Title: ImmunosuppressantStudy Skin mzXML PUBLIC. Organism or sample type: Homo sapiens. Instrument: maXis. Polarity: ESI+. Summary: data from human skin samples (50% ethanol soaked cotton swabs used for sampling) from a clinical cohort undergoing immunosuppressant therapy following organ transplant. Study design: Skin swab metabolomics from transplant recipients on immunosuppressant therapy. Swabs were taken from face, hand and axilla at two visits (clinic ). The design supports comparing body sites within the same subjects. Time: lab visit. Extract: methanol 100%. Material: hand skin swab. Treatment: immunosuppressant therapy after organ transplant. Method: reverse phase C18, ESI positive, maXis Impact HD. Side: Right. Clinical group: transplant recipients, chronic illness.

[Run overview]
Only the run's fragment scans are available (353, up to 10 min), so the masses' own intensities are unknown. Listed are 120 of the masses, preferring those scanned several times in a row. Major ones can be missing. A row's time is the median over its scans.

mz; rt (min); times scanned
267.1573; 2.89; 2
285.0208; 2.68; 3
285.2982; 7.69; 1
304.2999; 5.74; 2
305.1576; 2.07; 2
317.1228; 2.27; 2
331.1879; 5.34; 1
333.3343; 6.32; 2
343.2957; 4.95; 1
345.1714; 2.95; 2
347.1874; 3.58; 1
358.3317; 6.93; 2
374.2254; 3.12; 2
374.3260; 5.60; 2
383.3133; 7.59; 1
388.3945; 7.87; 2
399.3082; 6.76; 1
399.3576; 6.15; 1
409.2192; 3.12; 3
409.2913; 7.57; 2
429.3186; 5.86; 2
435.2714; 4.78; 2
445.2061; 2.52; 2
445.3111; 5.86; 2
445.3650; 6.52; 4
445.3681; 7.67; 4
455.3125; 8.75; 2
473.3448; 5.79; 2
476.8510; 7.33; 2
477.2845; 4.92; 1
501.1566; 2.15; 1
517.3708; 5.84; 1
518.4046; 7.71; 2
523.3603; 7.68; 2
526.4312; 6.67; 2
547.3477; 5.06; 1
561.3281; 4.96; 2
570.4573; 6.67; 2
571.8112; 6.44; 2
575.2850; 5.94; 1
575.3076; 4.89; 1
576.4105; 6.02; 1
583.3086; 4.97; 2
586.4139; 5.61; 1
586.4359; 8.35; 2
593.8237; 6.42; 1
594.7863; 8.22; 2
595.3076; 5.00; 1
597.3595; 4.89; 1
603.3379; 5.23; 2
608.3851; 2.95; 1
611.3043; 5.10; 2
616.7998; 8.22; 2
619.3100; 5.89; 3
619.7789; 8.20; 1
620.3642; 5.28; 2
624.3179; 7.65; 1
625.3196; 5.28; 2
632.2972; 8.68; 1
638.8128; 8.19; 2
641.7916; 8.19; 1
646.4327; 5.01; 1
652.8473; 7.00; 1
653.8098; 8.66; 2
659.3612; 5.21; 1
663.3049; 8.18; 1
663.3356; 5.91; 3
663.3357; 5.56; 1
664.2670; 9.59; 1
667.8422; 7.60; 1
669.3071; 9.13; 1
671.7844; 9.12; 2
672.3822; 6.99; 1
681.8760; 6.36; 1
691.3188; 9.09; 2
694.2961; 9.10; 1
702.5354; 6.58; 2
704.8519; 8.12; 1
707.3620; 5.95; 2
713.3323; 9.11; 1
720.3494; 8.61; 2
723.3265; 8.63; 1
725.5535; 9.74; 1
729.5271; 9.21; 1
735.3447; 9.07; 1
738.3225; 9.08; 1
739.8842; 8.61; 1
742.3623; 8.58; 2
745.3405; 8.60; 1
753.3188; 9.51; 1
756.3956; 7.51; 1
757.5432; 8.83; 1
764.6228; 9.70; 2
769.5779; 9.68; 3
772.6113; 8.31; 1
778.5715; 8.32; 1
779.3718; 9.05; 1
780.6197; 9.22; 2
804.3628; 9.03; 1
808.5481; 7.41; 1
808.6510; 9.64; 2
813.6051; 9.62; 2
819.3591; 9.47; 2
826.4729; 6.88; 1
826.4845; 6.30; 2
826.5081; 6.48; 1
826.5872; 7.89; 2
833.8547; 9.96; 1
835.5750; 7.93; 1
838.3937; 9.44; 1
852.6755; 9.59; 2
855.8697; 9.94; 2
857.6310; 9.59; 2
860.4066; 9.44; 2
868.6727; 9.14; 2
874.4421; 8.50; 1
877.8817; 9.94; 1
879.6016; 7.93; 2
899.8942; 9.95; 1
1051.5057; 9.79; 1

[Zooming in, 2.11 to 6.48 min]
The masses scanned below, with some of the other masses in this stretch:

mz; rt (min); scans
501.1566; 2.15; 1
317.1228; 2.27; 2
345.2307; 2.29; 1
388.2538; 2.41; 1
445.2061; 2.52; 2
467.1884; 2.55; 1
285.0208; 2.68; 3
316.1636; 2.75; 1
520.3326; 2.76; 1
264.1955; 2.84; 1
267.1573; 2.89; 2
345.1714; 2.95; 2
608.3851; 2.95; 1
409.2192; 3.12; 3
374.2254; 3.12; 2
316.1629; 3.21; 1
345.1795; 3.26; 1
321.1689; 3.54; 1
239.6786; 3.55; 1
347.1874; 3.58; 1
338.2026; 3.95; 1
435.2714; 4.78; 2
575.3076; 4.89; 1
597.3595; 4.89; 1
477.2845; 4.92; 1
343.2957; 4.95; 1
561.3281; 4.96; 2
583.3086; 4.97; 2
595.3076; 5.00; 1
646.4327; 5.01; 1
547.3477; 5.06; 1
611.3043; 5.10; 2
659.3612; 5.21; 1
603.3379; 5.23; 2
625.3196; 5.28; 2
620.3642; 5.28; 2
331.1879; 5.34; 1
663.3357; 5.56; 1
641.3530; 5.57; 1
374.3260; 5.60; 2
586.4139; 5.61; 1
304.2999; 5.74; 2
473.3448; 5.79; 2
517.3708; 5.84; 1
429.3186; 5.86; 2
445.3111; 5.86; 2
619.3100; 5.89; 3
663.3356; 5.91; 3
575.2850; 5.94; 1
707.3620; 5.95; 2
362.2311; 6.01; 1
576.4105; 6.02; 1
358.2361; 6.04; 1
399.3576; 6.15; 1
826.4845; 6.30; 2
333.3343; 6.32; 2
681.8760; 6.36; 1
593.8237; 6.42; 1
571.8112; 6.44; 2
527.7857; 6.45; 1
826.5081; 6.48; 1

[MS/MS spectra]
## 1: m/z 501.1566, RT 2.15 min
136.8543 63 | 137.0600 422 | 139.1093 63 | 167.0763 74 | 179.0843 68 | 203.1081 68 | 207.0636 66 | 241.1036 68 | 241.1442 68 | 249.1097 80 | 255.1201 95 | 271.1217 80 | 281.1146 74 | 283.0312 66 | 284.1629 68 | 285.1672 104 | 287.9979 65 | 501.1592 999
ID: Best ion formula, uncertain: C20H30NaO13+. This scan alone may not settle the call.
Assigned peaks: 137.0600 C8H9O2+ | 139.1093 C7H16NaO+ | 207.0636 C9H12NaO4+ | 241.1036 C10H18NaO5+ | 241.1442 C13H21O4+ | 249.1097 C12H18NaO4+ | 255.1201 C11H20NaO5+ | 283.0312 C8H11O11+ | 284.1629 C15H24O5+• | 285.1672 C13H26NaO5+ | 501.1592 C20H30NaO13+ (precursor)

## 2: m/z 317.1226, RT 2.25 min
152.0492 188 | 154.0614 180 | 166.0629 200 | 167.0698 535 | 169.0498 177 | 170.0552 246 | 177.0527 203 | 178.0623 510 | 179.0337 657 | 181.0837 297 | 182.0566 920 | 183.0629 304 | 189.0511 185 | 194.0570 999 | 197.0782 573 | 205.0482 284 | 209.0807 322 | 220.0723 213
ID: Ion C14H21O8+, likely [M+H]+ of C14H20O8; structure open.

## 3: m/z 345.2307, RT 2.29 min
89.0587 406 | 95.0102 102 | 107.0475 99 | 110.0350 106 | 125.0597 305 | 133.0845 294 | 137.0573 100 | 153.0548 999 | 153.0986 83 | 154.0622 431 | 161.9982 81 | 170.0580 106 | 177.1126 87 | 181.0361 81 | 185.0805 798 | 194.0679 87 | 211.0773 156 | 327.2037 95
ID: No formula scored well. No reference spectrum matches.

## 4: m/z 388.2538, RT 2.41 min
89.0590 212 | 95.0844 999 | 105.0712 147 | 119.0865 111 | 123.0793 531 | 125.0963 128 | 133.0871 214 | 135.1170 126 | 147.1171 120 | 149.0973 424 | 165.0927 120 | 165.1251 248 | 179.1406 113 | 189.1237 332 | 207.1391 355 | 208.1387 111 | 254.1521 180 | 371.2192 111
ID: Best ion formula, uncertain: C16H38NO9+. This scan alone may not settle the call.

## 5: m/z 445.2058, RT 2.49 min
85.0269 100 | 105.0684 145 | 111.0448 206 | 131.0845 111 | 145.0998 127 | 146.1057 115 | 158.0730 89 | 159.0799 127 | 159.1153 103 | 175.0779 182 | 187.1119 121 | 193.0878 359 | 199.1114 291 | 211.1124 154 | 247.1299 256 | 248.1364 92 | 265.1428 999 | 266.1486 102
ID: [M+H]+ of C21H32O10; probably dihydrophaseic acid 4-O-glucoside, CC(C=CC1(O)C2(C)COC1(C)CC(OC1OC(CO)C(O)C(O)C1O)C2)=CC(=O)O or a near isomer. This scan alone may not settle the call.
Assigned peaks: 111.0448 C6H7O2+ | 131.0845 C10H11+ | 159.0799 C11H11O+ | 187.1119 C13H15O+ | 199.1114 C14H15O+ | 211.1124 C15H15O+ | 265.1428 C15H21O4+

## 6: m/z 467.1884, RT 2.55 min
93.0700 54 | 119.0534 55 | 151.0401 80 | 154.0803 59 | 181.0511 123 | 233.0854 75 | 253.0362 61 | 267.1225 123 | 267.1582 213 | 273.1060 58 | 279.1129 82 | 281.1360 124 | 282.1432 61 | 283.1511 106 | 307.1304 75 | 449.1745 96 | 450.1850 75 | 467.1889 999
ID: Elutes with scan 5, and together they fit one molecule, C21H32O10, as [M+H]+ there and [M+Na]+ here. So this ion is probably C21H32NaO10+.

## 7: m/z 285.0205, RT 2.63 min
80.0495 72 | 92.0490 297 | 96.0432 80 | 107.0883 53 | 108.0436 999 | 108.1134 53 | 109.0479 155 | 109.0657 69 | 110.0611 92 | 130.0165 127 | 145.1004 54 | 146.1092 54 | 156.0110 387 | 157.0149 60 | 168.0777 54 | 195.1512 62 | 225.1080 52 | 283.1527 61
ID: Likely Sulfachloropyridazine, Nc1ccc(S(=O)(=O)Nc2ccc(Cl)nn2)cc1 (C10H9ClN4O2S, [M+H]+). Class: Benzene and substituted derivatives.
Assigned peaks: 80.0495 C5H6N+ | 92.0490 C6H6N+ | 108.0436 C6H6NO+ | 109.0657 C7H9O+ | 110.0611 C6H8NO+ | 130.0165 C4H5ClN3+ | 156.0110 C6H6NO2S+
Chance of each structure for C10H9ClN4O2S [M+H]+: 85% Sulfachloropyridazine, Nc1ccc(S(=O)(=O)Nc2ccc(Cl)nn2)cc1 | 5% Sulfaclozine, Nc1ccc(S(=O)(=O)Nc2cncc(Cl)n2)cc1 | 10% something else

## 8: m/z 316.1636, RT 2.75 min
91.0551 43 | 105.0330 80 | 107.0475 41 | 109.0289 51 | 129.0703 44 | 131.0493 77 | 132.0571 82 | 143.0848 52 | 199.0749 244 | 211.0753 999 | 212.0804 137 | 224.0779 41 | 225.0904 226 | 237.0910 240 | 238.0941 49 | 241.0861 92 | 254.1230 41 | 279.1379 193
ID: Reads as metal adduct ion.

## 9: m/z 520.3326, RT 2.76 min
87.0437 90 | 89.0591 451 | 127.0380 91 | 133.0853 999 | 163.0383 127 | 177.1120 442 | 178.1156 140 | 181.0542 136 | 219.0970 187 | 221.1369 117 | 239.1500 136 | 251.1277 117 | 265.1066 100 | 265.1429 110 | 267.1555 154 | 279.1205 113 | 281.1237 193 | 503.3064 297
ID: Likely undecaethylene glycol, OCCOCCOCCOCCOCCOCCOCCOCCOCCOCCOCCO (C22H46O12, [M+NH4]+).
Assigned peaks: 87.0437 C4H7O2+ | 89.0591 C4H9O2+ | 127.0380 C6H7O3+ | 163.0383 C9H7O3+ | 239.1500 C10H23O6+ | 251.1277 C14H19O4+ | 265.1066 C14H17O5+ | 265.1429 C15H21O4+ | 281.1237 C11H21O8+ | 503.3064 C22H47O12+ loss of NH3
Chance of each structure for C22H46O12 [M+NH4]+: 79% undecaethylene glycol, OCCOCCOCCOCCOCCOCCOCCOCCOCCOCCOCCO | 21% something else

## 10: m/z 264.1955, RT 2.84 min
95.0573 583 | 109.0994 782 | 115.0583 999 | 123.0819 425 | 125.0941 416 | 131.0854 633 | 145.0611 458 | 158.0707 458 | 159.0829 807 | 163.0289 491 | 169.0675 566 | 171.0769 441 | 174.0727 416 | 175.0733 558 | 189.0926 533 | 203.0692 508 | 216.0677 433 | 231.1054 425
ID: Best ion formula, uncertain: C16H26NO2+. Much of the strong signal is not assigned to this ion.

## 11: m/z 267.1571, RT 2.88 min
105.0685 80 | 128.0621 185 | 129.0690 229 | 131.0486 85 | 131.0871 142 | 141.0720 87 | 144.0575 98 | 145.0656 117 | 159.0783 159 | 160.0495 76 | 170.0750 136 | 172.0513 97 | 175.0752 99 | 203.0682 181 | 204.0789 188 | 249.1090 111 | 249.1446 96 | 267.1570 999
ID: No formula scored well. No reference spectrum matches.

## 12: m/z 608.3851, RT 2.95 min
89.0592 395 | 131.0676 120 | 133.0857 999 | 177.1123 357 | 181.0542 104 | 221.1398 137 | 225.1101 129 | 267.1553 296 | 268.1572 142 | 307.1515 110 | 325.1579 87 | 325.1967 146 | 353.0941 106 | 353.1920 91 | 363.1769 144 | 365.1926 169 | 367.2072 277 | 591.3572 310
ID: Likely HO-PEG13-OH, OCCOCCOCCOCCOCCOCCOCCOCCOCCOCCOCCOCCOCCO (C26H54O14, [M+NH4]+). Class: Organooxygen compounds.
Assigned peaks: 89.0592 C4H9O2+ | 221.1398 C10H21O5+ | 325.1967 C25H25+ | 353.0941 C9H21O14+ | 591.3572 C26H55O14+ loss of NH3
Chance of each structure for C26H54O14 [M+NH4]+: 89% HO-PEG13-OH, OCCOCCOCCOCCOCCOCCOCCOCCOCCOCCOCCOCCOCCO | 11% something else

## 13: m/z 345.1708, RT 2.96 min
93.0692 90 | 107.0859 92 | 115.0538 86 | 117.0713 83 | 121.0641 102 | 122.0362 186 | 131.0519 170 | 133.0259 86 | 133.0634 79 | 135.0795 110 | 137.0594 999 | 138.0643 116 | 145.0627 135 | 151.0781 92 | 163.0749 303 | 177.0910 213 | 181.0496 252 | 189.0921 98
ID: Composition C20H25O5+; not identified further.
Assigned peaks: 93.0692 C7H9+ | 107.0859 C8H11+ | 115.0538 C9H7+ | 121.0641 C8H9O+ | 122.0362 C7H6O2+• | 135.0795 C9H11O+ | 137.0594 C8H9O2+ | 163.0749 C10H11O2+ | 177.0910 C11H13O2+ | 181.0496 C9H9O4+ | 189.0921 C12H13O2+
Chance of each structure: 28% Secoisolariciresinol, COc1cc(CC(CO)C(CO)Cc2ccc(O)c(OC)c2)ccc1O as [M+H-H2O]+ | 9% 3,4-Divanillyltetrahydrofuran, COc1cc(CC2COCC2Cc2ccc(O)c(OC)c2)ccc1O as [M+H]+ | 6% COc1cc(CCC(O)CC(=O)CCc2ccc(O)cc2)ccc1O as [M+H]+ | 3% C=C(Cc1ccc(O)c(OC)c1)C(CO)Cc1ccc(O)c(OC)c1 as [M+H]+ | 54% something else

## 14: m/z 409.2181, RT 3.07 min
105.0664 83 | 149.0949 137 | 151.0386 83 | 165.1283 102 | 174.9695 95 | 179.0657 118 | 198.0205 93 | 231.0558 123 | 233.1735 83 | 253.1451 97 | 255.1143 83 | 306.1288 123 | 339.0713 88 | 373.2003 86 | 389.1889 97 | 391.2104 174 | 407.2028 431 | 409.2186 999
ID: By mass alone: 165.1283 C11H17O+. No formula scored well. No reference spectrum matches.

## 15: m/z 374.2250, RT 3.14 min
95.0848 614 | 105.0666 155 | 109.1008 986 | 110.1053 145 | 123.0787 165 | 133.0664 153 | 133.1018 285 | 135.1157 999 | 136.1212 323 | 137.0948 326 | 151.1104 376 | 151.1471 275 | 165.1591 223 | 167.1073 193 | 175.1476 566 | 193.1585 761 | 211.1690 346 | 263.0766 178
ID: By mass alone: 109.1008 C8H13+, 95.0848 C7H11+. No formula scored well. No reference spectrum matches.

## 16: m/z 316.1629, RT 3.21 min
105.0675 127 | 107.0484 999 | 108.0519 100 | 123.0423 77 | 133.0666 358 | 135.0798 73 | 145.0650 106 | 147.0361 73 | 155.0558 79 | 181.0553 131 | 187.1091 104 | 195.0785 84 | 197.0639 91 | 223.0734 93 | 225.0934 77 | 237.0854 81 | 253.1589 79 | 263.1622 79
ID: No formula scored well. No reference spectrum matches.

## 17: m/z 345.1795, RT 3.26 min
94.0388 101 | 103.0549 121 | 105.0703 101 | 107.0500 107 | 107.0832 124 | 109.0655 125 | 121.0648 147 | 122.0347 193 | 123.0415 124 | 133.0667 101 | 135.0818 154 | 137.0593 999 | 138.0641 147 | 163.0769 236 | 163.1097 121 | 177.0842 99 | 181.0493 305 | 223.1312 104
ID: By mass alone: 122.0347 C5H4N3O+, 109.0655 C7H9O+, 107.0500 C7H7O+, 105.0703 C8H9+, 103.0549 C8H7+. No formula scored well. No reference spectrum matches.

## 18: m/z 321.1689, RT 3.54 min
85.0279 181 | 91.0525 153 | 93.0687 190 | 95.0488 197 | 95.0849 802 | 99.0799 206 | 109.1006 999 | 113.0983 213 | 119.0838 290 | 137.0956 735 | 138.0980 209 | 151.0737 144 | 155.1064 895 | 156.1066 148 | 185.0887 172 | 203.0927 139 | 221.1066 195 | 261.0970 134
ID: Best ion formula, uncertain: C18H25O5+.
Assigned peaks: 85.0279 C4H5O2+ | 95.0488 C6H7O+ | 95.0849 C7H11+ | 99.0799 C6H11O+ | 109.1006 C8H13+ | 137.0956 C9H13O+ | 155.1064 C9H15O2+ | 203.0927 C9H15O5+

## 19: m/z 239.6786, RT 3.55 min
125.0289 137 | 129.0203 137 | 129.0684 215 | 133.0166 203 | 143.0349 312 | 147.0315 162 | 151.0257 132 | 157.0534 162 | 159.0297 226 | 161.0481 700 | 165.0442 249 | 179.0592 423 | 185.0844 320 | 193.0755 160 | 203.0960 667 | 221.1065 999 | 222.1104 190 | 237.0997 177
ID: No formula scored well. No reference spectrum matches.

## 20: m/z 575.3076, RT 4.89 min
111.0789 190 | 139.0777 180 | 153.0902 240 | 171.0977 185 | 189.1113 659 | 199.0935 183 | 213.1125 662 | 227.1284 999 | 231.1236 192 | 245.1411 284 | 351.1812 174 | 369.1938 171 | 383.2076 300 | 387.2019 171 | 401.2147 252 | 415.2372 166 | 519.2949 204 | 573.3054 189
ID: Best ion formula, uncertain: C28H47O12+.
Assigned peaks: 153.0902 C9H13O2+ | 189.1113 C9H17O4+ | 213.1125 C11H17O4+ | 227.1284 C12H19O4+ | 231.1236 C11H19O5+ | 351.1812 C19H27O6+ | 383.2076 C20H31O7+ | 387.2019 C19H31O8+ | 401.2147 C20H33O8+

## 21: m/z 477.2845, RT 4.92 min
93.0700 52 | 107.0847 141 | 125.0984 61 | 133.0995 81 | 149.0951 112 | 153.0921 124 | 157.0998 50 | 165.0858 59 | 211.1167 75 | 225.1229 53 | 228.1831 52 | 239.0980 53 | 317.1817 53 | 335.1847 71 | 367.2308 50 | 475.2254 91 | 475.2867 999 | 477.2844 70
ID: Best ion formula, uncertain: C27H41O7+. Much of the strong signal is not assigned to this ion.

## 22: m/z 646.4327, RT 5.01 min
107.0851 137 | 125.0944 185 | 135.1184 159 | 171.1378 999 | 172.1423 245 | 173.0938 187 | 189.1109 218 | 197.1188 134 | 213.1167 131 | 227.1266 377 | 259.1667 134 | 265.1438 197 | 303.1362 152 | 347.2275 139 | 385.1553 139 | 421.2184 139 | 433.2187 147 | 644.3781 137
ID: By mass alone: 107.0851 C8H11+. No formula scored well. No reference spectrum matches.

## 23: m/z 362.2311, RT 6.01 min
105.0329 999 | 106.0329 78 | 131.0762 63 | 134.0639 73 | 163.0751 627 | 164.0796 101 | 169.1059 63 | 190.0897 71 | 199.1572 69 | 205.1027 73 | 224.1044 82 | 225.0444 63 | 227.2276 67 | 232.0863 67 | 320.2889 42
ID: Ranked ion formulas (unconfirmed): C21H32NO4+, score 0.19. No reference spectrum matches.

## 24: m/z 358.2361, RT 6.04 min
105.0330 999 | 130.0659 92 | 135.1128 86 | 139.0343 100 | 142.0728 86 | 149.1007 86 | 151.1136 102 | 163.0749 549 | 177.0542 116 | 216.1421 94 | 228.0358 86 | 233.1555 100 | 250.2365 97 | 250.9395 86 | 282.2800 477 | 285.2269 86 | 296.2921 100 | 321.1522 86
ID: By mass alone: 135.1128 C5H15N2O2+, 130.0659 C9H8N+. No formula scored well. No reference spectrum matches.

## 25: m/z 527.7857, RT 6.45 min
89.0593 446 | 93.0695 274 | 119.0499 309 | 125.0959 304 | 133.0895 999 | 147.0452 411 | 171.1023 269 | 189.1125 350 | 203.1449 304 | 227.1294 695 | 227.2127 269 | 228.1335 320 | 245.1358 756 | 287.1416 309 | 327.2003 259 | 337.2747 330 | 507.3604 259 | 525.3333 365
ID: By mass alone: 171.1023 C9H15O3+, 93.0695 C7H9+, 89.0593 C4H9O2+. No formula scored well. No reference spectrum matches.

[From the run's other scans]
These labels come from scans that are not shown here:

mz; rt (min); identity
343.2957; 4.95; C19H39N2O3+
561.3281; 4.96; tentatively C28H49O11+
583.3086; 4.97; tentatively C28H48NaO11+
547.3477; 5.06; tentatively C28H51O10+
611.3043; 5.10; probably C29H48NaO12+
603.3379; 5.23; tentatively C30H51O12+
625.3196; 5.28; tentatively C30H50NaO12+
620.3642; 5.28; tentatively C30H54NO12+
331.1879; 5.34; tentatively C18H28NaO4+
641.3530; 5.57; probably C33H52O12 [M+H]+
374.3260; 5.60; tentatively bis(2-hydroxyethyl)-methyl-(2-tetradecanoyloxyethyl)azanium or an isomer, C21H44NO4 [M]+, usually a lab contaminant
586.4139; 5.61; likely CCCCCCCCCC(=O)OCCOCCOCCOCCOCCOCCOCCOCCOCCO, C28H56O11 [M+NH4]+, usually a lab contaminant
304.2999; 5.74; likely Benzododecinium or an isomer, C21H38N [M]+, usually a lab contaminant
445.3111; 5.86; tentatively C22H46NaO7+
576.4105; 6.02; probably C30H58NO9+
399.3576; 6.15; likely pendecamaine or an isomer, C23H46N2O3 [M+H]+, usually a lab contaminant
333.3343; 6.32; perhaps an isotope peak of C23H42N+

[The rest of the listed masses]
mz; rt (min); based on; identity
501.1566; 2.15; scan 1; tentatively C20H30NaO13+
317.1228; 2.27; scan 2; probably C14H20O8 [M+H]+
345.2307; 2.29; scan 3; unknown
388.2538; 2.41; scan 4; tentatively C16H38NO9+
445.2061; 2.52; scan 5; likely dihydrophaseic acid 4-O-glucoside or an isomer, C21H32O10 [M+H]+
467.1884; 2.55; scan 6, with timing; probably [M+Na]+ of the molecule that gives 445.2061 (likely dihydrophaseic acid 4-O-glucoside or an isomer)
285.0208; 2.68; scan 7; likely Sulfachloropyridazine, C10H9ClN4O2S [M+H]+, often an added standard
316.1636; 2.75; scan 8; probably a metal adduct ion
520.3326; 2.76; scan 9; likely undecaethylene glycol, C22H46O12 [M+NH4]+, usually a lab contaminant
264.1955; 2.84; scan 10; tentatively C16H26NO2+ (the spectrum may be mixed)
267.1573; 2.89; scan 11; unknown
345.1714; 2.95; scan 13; C20H25O5+
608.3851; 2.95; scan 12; likely HO-PEG13-OH, C26H54O14 [M+NH4]+, usually a lab contaminant
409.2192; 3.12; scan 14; unknown
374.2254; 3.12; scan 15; unknown
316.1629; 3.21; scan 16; unknown
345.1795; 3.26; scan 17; unknown
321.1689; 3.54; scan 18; tentatively C18H25O5+
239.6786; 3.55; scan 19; unknown
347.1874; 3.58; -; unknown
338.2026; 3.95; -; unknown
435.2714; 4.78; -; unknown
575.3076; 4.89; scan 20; tentatively C28H47O12+
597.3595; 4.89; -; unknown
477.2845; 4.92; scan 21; tentatively C27H41O7+ (the spectrum may be mixed)
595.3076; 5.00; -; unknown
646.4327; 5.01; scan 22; unknown
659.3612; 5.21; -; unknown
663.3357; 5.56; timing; probably [M+Na]+ of the molecule that gives 641.3530 (C33H52O12)
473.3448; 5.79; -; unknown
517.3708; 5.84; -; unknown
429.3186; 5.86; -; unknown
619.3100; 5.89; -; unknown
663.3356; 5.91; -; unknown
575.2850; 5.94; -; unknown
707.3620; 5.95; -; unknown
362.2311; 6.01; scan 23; unknown
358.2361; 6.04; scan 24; unknown
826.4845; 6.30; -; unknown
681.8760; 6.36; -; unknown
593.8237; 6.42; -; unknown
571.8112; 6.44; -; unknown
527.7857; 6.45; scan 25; unknown
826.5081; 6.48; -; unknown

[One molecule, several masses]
- At 2.52 min, 2 masses probably come from one molecule, likely dihydrophaseic acid 4-O-glucoside or an isomer (C21H32O10): 445.2061 [M+H]+ and 467.1884 [M+Na]+.
- At 5.57 min, 2 masses probably come from one molecule, C33H52O12: 641.3530 [M+H]+ and 663.3357 [M+Na]+.